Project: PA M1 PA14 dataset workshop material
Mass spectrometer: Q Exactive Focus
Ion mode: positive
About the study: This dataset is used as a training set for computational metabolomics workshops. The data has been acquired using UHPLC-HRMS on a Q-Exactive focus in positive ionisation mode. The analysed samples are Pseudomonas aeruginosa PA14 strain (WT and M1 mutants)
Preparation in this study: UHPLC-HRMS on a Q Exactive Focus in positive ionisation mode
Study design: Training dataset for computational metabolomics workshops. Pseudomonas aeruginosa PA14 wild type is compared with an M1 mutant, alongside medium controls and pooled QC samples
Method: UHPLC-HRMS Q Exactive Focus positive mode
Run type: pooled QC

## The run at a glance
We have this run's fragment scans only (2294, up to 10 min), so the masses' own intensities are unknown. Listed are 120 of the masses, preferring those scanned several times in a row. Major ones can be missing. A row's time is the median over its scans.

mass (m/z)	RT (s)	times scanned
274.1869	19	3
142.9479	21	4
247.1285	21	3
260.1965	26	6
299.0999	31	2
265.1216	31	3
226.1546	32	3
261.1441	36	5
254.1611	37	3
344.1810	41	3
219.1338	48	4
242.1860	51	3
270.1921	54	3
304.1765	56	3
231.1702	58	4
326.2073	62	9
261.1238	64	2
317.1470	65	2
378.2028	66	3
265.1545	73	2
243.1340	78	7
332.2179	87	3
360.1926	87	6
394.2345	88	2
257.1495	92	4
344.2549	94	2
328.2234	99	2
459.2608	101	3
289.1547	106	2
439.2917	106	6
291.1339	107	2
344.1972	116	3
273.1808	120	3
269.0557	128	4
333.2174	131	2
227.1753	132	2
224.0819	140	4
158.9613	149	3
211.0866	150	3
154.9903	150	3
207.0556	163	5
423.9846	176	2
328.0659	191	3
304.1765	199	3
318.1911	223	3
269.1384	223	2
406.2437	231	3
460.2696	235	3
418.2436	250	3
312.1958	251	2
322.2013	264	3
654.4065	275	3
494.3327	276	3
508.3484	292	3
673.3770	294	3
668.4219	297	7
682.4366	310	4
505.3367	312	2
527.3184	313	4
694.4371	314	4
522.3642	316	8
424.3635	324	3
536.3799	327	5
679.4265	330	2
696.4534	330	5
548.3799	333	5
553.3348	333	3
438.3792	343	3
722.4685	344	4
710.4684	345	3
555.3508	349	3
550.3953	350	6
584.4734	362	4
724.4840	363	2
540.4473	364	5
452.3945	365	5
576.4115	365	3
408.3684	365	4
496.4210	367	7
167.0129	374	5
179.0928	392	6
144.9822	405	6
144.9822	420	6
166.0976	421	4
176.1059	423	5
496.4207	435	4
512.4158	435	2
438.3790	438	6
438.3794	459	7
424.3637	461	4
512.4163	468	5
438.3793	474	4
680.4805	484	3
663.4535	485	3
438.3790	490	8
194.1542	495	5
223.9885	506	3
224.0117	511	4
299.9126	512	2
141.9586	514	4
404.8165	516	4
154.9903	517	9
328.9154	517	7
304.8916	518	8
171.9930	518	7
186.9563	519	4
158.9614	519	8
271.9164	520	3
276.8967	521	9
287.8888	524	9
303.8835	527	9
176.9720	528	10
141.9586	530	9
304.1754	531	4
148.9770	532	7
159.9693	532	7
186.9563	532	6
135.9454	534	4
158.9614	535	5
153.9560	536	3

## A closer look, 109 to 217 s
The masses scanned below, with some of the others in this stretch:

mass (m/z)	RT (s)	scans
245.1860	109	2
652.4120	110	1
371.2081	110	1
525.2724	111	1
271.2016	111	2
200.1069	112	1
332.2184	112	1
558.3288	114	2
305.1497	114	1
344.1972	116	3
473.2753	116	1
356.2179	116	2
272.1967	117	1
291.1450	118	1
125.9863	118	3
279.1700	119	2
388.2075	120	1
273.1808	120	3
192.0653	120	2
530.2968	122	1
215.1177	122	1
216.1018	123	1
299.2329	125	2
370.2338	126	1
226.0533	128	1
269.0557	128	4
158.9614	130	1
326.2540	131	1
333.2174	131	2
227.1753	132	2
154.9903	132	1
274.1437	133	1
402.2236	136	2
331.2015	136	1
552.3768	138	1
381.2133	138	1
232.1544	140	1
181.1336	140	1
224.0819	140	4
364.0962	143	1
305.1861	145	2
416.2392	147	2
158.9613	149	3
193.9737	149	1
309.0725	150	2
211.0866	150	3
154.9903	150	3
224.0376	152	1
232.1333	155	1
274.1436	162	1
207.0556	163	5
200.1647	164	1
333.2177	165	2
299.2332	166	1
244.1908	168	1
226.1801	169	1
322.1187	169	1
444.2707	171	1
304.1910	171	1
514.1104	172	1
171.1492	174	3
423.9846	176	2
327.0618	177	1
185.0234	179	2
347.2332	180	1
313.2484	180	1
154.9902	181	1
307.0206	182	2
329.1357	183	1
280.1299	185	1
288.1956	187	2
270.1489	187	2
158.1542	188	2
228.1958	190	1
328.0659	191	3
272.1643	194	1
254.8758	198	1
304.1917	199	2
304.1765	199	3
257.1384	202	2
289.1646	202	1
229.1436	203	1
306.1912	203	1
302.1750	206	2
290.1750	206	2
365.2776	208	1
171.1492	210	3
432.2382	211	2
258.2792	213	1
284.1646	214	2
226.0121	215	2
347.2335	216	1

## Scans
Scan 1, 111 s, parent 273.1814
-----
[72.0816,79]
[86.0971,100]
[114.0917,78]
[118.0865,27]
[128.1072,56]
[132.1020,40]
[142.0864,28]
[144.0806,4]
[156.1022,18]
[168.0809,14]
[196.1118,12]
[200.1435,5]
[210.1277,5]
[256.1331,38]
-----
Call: C13H25N2O4+; most likely C13H24N2O4 as [M+H]+. No structure assigned. Class: Carboxylic acids and derivatives. A better scan would help confirm this.
Fragment ions: m/z 72.0816 C4H10N+; m/z 86.0971 C5H12N+; m/z 114.0917 C6H12NO+; m/z 118.0865 C5H12NO2+; m/z 128.1072 C7H14NO+; m/z 132.1020 C6H14NO2+; m/z 142.0864 C7H12NO2+; m/z 144.0806 C10H10N+; m/z 156.1022 C8H14NO2+
Chance of each structure for C13H24N2O4 [M+H]+: CC(=O)NC(CC(C)C)C(=O)NC(C(=O)O)C(C)C (0.04); CCC(C)C(NC(C)=O)C(=O)NC(C(=O)O)C(C)C (in silico) (0.04); CC(=O)NC(C(=O)NC(CC(C)C)C(=O)O)C(C)C (0.03); something else (0.89)

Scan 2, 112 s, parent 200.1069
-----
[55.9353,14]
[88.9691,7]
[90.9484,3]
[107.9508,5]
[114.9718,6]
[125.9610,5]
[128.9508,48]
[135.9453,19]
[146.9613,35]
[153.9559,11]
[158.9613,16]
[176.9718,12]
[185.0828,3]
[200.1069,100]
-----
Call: The ion is C13H14NO+. Much of the strong signal is not assigned to this ion.

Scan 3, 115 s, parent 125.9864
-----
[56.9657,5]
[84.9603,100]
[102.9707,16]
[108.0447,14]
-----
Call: Reads as calcium adduct ion (CaC3H4NO2+).

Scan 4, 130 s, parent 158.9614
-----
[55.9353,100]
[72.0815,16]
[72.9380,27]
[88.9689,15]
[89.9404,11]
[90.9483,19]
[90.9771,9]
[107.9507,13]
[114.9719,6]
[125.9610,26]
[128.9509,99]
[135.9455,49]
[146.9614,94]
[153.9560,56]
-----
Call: Likely salt cluster ion.

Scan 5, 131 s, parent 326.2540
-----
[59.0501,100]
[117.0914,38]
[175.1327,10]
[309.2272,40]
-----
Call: [M+NH4]+ of C15H32O6, probably PPG (5), CC(O)COC(C)COC(C)COC(C)COC(C)CO. Class: Organooxygen compounds.
Fragment ions: m/z 59.0501 C3H7O+; m/z 117.0914 C6H13O2+; m/z 175.1327 C9H19O3+; m/z 309.2272 C15H33O6+ loss of NH3
Chance of each structure for C15H32O6 [M+NH4]+: PPG (5), CC(O)COC(C)COC(C)COC(C)COC(C)CO (0.71); OCCCOCCCOCCCOCCCOCCCO (0.09); CC(O)COCC(C)OC(C)COCC(C)OC(C)CO (0.03); something else (0.17)

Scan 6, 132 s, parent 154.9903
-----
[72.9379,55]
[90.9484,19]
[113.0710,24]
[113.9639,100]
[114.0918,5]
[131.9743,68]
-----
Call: Likely inorganic or metal-containing ion.

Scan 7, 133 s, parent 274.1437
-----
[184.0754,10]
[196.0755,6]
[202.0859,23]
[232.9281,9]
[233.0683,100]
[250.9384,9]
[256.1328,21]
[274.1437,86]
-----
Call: The ion is C16H20NO3+. A better scan would help confirm this.

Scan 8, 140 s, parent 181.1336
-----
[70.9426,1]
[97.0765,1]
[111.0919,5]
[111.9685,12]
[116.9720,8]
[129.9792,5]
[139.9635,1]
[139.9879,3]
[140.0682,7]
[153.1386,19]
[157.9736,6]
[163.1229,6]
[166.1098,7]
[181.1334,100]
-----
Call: C10H17N2O+; most likely C10H16N2O as [M+H]+. No structure assigned.

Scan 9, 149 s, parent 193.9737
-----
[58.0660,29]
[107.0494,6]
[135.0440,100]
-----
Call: Unassigned.

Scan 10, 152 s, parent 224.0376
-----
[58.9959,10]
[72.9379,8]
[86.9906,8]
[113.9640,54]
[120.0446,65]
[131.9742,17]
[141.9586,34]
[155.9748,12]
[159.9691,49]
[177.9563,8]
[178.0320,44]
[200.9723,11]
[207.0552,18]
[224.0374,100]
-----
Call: [M+H]+ of C10H9NO3S; best candidate, uncertain: Dihydroaeruginoic acid, O=C(O)C1CSC(c2ccccc2O)=N1.
Fragment ions: m/z 58.9959 C2H3S+; m/z 86.9906 C3H3OS+; m/z 113.9640 C3NO2S+; m/z 120.0446 C7H6NO+; m/z 141.9586 C4NO3S+ loss of C6H10; m/z 178.0320 C9H8NOS+ loss of CH2O2; m/z 224.0374 precursor
Chance of each structure for C10H9NO3S [M+H]+: Dihydroaeruginoic acid, O=C(O)C1CSC(c2ccccc2O)=N1 (0.64); O=C(O)C1CSC(c2ccc(O)cc2)=N1 (0.04); O=C(O)C1CN=C(c2cccc(O)c2)S1 (0.04); O=C(O)C1CN=C(c2ccccc2O)S1 (0.03); something else (0.25)

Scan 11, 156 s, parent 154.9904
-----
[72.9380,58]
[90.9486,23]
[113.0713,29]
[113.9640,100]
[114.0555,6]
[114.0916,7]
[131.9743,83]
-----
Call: Likely inorganic or metal-containing ion.

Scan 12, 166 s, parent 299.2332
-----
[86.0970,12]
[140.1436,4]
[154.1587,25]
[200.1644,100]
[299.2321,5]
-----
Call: Best ion formula, uncertain: C16H31N2O3+.
Fragment ions: m/z 86.0970 C5H12N+; m/z 140.1436 C9H18N+; m/z 154.1587 C10H20N+; m/z 200.1644 C11H22NO2+ loss of C5H9NO; m/z 299.2321 precursor

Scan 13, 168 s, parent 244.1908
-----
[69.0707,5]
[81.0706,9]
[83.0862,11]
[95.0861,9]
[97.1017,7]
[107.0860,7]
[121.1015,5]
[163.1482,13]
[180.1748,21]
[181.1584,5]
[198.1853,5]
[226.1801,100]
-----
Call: C13H26NO3+; most likely C13H25NO3 as [M+H]+. No structure assigned. Class: Fatty Acyls.
Fragment ions: m/z 69.0707 C5H9+; m/z 81.0706 C6H9+; m/z 83.0862 C6H11+; m/z 95.0861 C7H11+; m/z 97.1017 C7H13+; m/z 107.0860 C8H11+; m/z 121.1015 C9H13+; m/z 163.1482 C12H19+; m/z 180.1748 C12H22N+ loss of CH2O2 + H2O; m/z 181.1584 C12H21O+ loss of CH5NO2; m/z 198.1853 C12H24NO+ loss of CH2O2; m/z 226.1801 C13H24NO2+ loss of H2O
Chance of each structure for C13H25NO3 [M+H]+: 13-amino-13-oxotridecanoic acid, NC(=O)CCCCCCCCCCCC(=O)O (in silico) (0.21); something else (0.79)

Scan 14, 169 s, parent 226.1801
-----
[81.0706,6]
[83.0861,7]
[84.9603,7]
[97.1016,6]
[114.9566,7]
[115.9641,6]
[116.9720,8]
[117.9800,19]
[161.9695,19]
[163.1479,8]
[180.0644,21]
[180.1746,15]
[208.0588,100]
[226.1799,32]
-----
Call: Best ion formula, uncertain: C13H24NO2+.

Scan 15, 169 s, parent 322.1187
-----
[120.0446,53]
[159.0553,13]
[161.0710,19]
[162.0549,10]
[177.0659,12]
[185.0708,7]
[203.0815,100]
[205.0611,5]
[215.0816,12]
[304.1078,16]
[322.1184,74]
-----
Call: C18H16N3O3+; most likely C18H15N3O3 as [M+H]+. No structure assigned.
Fragment ions: m/z 120.0446 C7H6NO+; m/z 159.0553 C9H7N2O+; m/z 161.0710 C9H9N2O+; m/z 162.0549 C9H8NO2+; m/z 177.0659 C9H9N2O2+; m/z 185.0708 C11H9N2O+; m/z 203.0815 C11H11N2O2+; m/z 205.0611 C10H9N2O3+; m/z 215.0816 C12H11N2O2+; m/z 304.1078 C18H14N3O2+ loss of H2O; m/z 322.1184 precursor

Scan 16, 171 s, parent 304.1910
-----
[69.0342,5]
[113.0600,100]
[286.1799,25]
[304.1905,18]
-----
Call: The ion is C18H26NO3+. Class: Quinolines and derivatives.
Fragment ions: m/z 69.0342 C4H5O+; m/z 113.0600 C6H9O2+; m/z 286.1799 C18H24NO2+ loss of H2O; m/z 304.1905 precursor

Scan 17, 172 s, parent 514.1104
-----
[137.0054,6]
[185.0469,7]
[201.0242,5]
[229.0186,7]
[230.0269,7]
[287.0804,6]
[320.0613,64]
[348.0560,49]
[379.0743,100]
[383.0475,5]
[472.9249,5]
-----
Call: Tentative formulas, best first: C24H24N3O6S2+ 0.08.

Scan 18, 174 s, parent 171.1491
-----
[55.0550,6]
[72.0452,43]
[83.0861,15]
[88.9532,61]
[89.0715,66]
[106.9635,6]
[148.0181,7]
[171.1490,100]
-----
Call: [M+H]+ of C9H18N2O; best candidate, uncertain: 3-Cyclohexyl-1,1-dimethylurea, CN(C)C(=O)NC1CCCCC1.
Fragment ions: m/z 55.0550 C4H7+; m/z 72.0452 C3H6NO+ loss of C6H13N; m/z 83.0861 C6H11+ loss of C3H8N2O; m/z 89.0715 C3H9N2O+ loss of C6H10; m/z 171.1490 precursor
Chance of each structure for C9H18N2O [M+H]+: 3-Cyclohexyl-1,1-dimethylurea, CN(C)C(=O)NC1CCCCC1 (0.55); something else (0.45)

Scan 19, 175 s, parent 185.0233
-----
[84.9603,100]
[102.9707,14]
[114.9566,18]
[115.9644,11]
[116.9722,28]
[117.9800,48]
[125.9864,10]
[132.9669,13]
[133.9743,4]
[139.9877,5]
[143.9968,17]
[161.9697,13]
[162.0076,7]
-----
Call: Likely inorganic or metal-containing ion.

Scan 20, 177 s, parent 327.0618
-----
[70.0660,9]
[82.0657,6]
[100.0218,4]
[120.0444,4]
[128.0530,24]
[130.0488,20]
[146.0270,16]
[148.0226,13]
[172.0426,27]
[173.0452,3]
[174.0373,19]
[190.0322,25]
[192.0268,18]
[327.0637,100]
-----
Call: By mass alone: 82.0657 C5H8N+, 70.0660 C4H8N+. Commonly read as 70.0660 (proline immonium), though other structures fit.

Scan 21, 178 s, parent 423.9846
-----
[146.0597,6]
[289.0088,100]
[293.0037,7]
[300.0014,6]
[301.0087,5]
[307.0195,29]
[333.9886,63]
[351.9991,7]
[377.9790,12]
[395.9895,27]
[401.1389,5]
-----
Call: Precursor loses CO to 395.9895, CH2O2 to 377.9790. Tentative formulas, best first: C17H15BrNO5S+ 0.14.

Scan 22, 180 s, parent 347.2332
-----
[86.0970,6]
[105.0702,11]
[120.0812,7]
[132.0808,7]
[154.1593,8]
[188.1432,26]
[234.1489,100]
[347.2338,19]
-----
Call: C20H31N2O3+; most likely C20H30N2O3 as [M+H]+. No structure assigned. Class: Carboxylic acids and derivatives.
Fragment ions: m/z 86.0970 C5H12N+; m/z 105.0702 C8H9+; m/z 120.0812 C8H10N+; m/z 132.0808 C9H10N+; m/z 154.1593 C10H20N+; m/z 188.1432 C13H18N+; m/z 234.1489 C14H20NO2+; m/z 347.2338 precursor
Chance of each structure for C20H30N2O3 [M+H]+: CC(C)CC(NC(Cc1ccccc1)C(=O)N1CCCCC1)C(=O)O (in silico) (0.11); something else (0.89)

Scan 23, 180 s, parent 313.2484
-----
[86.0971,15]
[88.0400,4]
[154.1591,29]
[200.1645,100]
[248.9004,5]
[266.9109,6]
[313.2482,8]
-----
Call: Best ion formula, uncertain: C17H33N2O3+. Class: Carboxylic acids and derivatives.
Fragment ions: m/z 86.0971 C5H12N+; m/z 88.0400 C3H6NO2+; m/z 154.1591 C10H20N+; m/z 200.1645 C11H22NO2+; m/z 313.2482 precursor

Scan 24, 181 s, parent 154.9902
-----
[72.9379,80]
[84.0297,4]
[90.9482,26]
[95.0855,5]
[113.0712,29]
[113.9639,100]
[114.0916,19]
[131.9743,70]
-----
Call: Likely inorganic or metal-containing ion.

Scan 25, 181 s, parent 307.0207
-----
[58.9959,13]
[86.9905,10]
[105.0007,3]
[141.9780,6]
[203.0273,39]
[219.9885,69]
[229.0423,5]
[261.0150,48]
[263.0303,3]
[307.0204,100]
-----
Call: The ion is C13H11N2O3S2+. Class: Carboxylic acids and derivatives.
Fragment ions: m/z 58.9959 C2H3S+; m/z 86.9905 C3H3OS+; m/z 105.0007 C3H5O2S+; m/z 141.9780 C5H4NS2+; m/z 203.0273 C10H7N2OS+; m/z 219.9885 C10H6NOS2+ loss of C3H5NO2; m/z 229.0423 C12H9N2OS+ loss of CH2O2S; m/z 261.0150 C12H9N2OS2+ loss of CH2O2; m/z 263.0303 C12H11N2OS2+ loss of CO2; m/z 307.0204 precursor

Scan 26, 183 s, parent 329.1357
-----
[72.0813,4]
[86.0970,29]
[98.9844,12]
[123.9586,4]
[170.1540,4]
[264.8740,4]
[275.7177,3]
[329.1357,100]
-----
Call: By mass alone: 86.0970 C5H12N+, 72.0813 C4H10N+. Commonly read as 86.0970 (leucine or isoleucine immonium), though other structures fit.

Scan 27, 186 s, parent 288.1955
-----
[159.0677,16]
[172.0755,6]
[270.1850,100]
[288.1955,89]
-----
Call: The ion is C18H26NO2+. Class: Quinolines and derivatives.
Fragment ions: m/z 159.0677 C10H9NO+•; m/z 172.0755 C11H10NO+; m/z 270.1850 C18H24NO+ loss of H2O; m/z 288.1955 precursor

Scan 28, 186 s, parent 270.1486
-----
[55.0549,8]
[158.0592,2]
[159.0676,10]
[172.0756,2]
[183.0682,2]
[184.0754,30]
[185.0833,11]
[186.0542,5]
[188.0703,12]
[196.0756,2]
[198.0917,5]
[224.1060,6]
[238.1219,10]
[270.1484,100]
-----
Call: C17H20NO2+ fits the precursor's mass; [M+H]+ of C17H19NO2. Structure not assigned.
Fragment ions: m/z 55.0549 C4H7+; m/z 159.0676 C10H9NO+•; m/z 172.0756 C11H10NO+ loss of C6H10O; m/z 184.0754 C12H10NO+ loss of C5H10O; m/z 185.0833 C12H11NO+•; m/z 188.0703 C11H10NO2+ loss of C6H10; m/z 196.0756 C13H10NO+ loss of C4H10O; m/z 198.0917 C13H12NO+ loss of C4H8O; m/z 238.1219 C16H16NO+ loss of CH4O; m/z 270.1484 precursor

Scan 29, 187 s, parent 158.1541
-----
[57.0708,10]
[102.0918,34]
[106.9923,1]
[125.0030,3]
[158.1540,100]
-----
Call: C9H20NO+; most likely C9H19NO as [M+H]+. No structure assigned.
Fragment ions: m/z 57.0708 C4H9+; m/z 102.0918 C5H12NO+ loss of C4H8; m/z 158.1540 precursor

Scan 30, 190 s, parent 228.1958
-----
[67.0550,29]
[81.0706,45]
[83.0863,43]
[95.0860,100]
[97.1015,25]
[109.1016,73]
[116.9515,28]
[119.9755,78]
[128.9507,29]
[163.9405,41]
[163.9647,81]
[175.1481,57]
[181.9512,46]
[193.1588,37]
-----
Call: The ion is C13H26NO2+.
Fragment ions: m/z 67.0550 C5H7+; m/z 81.0706 C6H9+; m/z 83.0863 C6H11+; m/z 95.0860 C7H11+; m/z 97.1015 C7H13+; m/z 109.1016 C8H13+; m/z 175.1481 C13H19+ loss of 2 H2O + NH3; m/z 193.1588 C13H21O+ loss of H2O + NH3

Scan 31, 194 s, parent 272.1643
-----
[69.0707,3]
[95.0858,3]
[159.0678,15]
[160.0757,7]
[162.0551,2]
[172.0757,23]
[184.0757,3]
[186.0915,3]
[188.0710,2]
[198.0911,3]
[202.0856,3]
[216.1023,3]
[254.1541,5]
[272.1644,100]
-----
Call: C17H22NO2+; most likely C17H21NO2 as [M+H]+. No structure assigned. Class: Quinolines and derivatives.
Fragment ions: m/z 69.0707 C5H9+; m/z 95.0858 C7H11+; m/z 159.0678 C10H9NO+•; m/z 160.0757 C10H10NO+; m/z 162.0551 C9H8NO2+; m/z 172.0757 C11H10NO+; m/z 184.0757 C12H10NO+ loss of C5H12O; m/z 186.0915 C12H12NO+ loss of C5H10O; m/z 188.0710 C11H10NO2+ loss of C6H12; m/z 198.0911 C13H12NO+ loss of C4H10O; m/z 202.0856 C12H12NO2+ loss of C5H10; m/z 216.1023 C13H14NO2+ loss of C4H8; m/z 254.1541 C17H20NO+ loss of H2O; m/z 272.1644 precursor
Chance of each structure for C17H21NO2 [M+H]+: 2-heptyl-4-oxo-1H-quinoline-3-carbaldehyde, CCCCCCCc1[nH]c2ccccc2c(=O)c1C=O (0.09); CCCCCCC=Cc1cc(=O)c2ccccc2n1O (in silico) (0.06); something else (0.85)

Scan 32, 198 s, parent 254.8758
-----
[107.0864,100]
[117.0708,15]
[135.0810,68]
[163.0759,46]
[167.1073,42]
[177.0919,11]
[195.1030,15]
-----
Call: Unassigned.

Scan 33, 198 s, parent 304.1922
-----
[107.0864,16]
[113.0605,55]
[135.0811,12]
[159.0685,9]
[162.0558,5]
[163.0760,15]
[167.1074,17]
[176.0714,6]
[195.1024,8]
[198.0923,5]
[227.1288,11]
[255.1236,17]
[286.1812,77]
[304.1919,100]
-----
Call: Best ion formula, uncertain: C18H26NO3+.
Fragment ions: m/z 107.0864 C8H11+; m/z 113.0605 C6H9O2+; m/z 135.0811 C9H11O+; m/z 159.0685 C10H9NO+•; m/z 162.0558 C9H8NO2+; m/z 163.0760 C10H11O2+; m/z 167.1074 C10H15O2+; m/z 176.0714 C10H10NO2+; m/z 195.1024 C11H15O3+; m/z 286.1812 C18H24NO2+ loss of H2O; m/z 304.1919 precursor

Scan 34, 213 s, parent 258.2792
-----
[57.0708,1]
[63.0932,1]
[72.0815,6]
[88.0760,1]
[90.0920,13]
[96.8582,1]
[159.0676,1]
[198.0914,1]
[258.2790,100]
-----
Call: [M]+ of C16H36NO; a weak lead is dodecyl-(2-hydroxyethyl)-dimethylazanium, CCCCCCCCCCCC[N+](C)(C)CCO or something close to it. Class: Organonitrogen compounds.
Fragment ions: m/z 57.0708 C4H9+; m/z 72.0815 C4H10N+; m/z 88.0760 C4H10NO+; m/z 90.0920 C4H12NO+; m/z 258.2790 precursor

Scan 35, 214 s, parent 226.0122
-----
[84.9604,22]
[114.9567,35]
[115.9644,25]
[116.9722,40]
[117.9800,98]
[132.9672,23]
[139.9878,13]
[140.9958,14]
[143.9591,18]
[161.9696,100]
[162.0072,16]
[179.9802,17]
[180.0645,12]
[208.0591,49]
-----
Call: Likely inorganic or metal-containing ion.

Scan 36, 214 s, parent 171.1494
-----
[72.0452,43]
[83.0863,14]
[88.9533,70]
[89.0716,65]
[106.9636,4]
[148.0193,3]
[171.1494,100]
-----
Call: [M+H]+ of C9H18N2O; best candidate, uncertain: 3-Cyclohexyl-1,1-dimethylurea, CN(C)C(=O)NC1CCCCC1.
Fragment ions: m/z 72.0452 C3H6NO+ loss of C6H13N; m/z 83.0863 C6H11+ loss of C3H8N2O; m/z 89.0716 C3H9N2O+ loss of C6H10; m/z 171.1494 precursor
Chance of each structure for C9H18N2O [M+H]+: 3-Cyclohexyl-1,1-dimethylurea, CN(C)C(=O)NC1CCCCC1 (0.55); something else (0.45)

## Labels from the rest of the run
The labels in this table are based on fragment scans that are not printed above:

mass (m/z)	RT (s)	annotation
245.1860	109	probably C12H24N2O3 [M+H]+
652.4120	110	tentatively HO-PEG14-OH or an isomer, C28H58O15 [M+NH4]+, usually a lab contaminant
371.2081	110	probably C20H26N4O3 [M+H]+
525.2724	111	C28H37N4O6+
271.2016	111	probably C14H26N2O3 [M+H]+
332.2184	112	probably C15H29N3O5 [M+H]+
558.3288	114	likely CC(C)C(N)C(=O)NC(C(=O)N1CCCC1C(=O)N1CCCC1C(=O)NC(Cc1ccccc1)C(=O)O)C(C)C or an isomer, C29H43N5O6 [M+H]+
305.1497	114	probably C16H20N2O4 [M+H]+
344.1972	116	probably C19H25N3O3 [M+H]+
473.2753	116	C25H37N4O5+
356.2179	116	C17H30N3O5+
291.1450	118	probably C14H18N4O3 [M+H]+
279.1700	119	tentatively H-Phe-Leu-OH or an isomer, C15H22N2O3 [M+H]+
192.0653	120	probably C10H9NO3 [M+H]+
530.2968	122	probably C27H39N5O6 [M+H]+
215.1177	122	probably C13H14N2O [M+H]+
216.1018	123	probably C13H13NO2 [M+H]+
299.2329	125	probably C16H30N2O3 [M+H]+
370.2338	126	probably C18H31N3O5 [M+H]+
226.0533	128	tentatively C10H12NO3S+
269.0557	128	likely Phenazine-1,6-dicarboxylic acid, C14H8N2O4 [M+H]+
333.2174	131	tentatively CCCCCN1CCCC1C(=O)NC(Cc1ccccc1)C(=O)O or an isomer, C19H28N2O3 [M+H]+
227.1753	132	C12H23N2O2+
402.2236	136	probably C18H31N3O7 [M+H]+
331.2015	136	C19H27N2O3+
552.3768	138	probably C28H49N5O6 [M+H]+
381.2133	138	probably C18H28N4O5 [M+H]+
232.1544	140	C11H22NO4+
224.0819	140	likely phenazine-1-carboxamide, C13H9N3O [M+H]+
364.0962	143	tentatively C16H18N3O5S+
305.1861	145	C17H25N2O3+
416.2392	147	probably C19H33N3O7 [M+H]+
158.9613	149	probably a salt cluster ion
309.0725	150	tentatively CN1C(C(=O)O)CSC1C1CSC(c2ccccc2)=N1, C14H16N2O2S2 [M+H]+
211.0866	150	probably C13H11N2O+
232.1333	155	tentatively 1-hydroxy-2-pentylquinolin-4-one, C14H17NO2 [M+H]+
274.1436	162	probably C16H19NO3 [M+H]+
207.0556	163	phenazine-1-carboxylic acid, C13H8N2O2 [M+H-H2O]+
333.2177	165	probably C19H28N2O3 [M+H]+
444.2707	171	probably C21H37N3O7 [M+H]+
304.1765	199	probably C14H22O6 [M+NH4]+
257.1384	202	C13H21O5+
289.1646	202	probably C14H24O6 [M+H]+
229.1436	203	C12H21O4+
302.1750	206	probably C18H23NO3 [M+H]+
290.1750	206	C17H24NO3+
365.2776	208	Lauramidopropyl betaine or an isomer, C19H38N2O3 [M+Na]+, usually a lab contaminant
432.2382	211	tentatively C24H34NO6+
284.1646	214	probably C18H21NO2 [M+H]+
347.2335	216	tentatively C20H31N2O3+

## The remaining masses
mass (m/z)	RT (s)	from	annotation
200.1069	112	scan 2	probably C13H14NO+ (the spectrum may be mixed)
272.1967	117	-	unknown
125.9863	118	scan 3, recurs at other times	probably a calcium adduct ion (perhaps background, or a peak's tail)
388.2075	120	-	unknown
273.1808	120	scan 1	probably C13H24N2O4 [M+H]+
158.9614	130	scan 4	probably a salt cluster ion
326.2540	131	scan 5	likely PPG (5), C15H32O6 [M+NH4]+, usually a lab contaminant
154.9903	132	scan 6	probably an inorganic or metal-containing ion
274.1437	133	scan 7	probably C16H20NO3+
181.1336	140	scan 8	probably C10H16N2O [M+H]+
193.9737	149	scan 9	unknown
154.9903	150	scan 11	probably an inorganic or metal-containing ion
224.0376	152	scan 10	tentatively Dihydroaeruginoic acid, C10H9NO3S [M+H]+
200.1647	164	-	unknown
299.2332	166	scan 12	tentatively C16H31N2O3+
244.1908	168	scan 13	probably C13H25NO3 [M+H]+
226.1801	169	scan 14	tentatively C13H24NO2+
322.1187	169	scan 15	probably C18H15N3O3 [M+H]+
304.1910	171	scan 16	C18H26NO3+
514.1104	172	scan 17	unknown
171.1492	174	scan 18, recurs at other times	tentatively 3-Cyclohexyl-1,1-dimethylurea, C9H18N2O [M+H]+ (perhaps background, or a peak's tail)
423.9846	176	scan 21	unknown
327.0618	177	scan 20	unknown
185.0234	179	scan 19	probably an inorganic or metal-containing ion
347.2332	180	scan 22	probably C20H30N2O3 [M+H]+
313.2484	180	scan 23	tentatively C17H33N2O3+
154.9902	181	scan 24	probably an inorganic or metal-containing ion
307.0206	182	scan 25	C13H11N2O3S2+
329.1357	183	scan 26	unknown
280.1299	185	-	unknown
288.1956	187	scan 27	C18H26NO2+
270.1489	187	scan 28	probably C17H19NO2 [M+H]+
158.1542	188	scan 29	probably C9H19NO [M+H]+
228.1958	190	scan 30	C13H26NO2+
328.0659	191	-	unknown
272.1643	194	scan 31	probably C17H21NO2 [M+H]+
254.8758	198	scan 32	unknown
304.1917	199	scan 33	tentatively C18H26NO3+
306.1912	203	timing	probably [M+NH4]+ of the molecule that gives 289.1646 (C14H24O6)
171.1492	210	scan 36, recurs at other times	tentatively 3-Cyclohexyl-1,1-dimethylurea, C9H18N2O [M+H]+ (perhaps background, or a peak's tail)
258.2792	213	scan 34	tentatively dodecyl-(2-hydroxyethyl)-dimethylazanium or an isomer, C16H36NO [M]+, usually a lab contaminant
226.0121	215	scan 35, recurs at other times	probably an inorganic or metal-containing ion (perhaps background, or a peak's tail)

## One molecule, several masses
- At 202 s, 2 masses probably come from one molecule, C14H24O6: 289.1646 [M+H]+ and 306.1912 [M+NH4]+.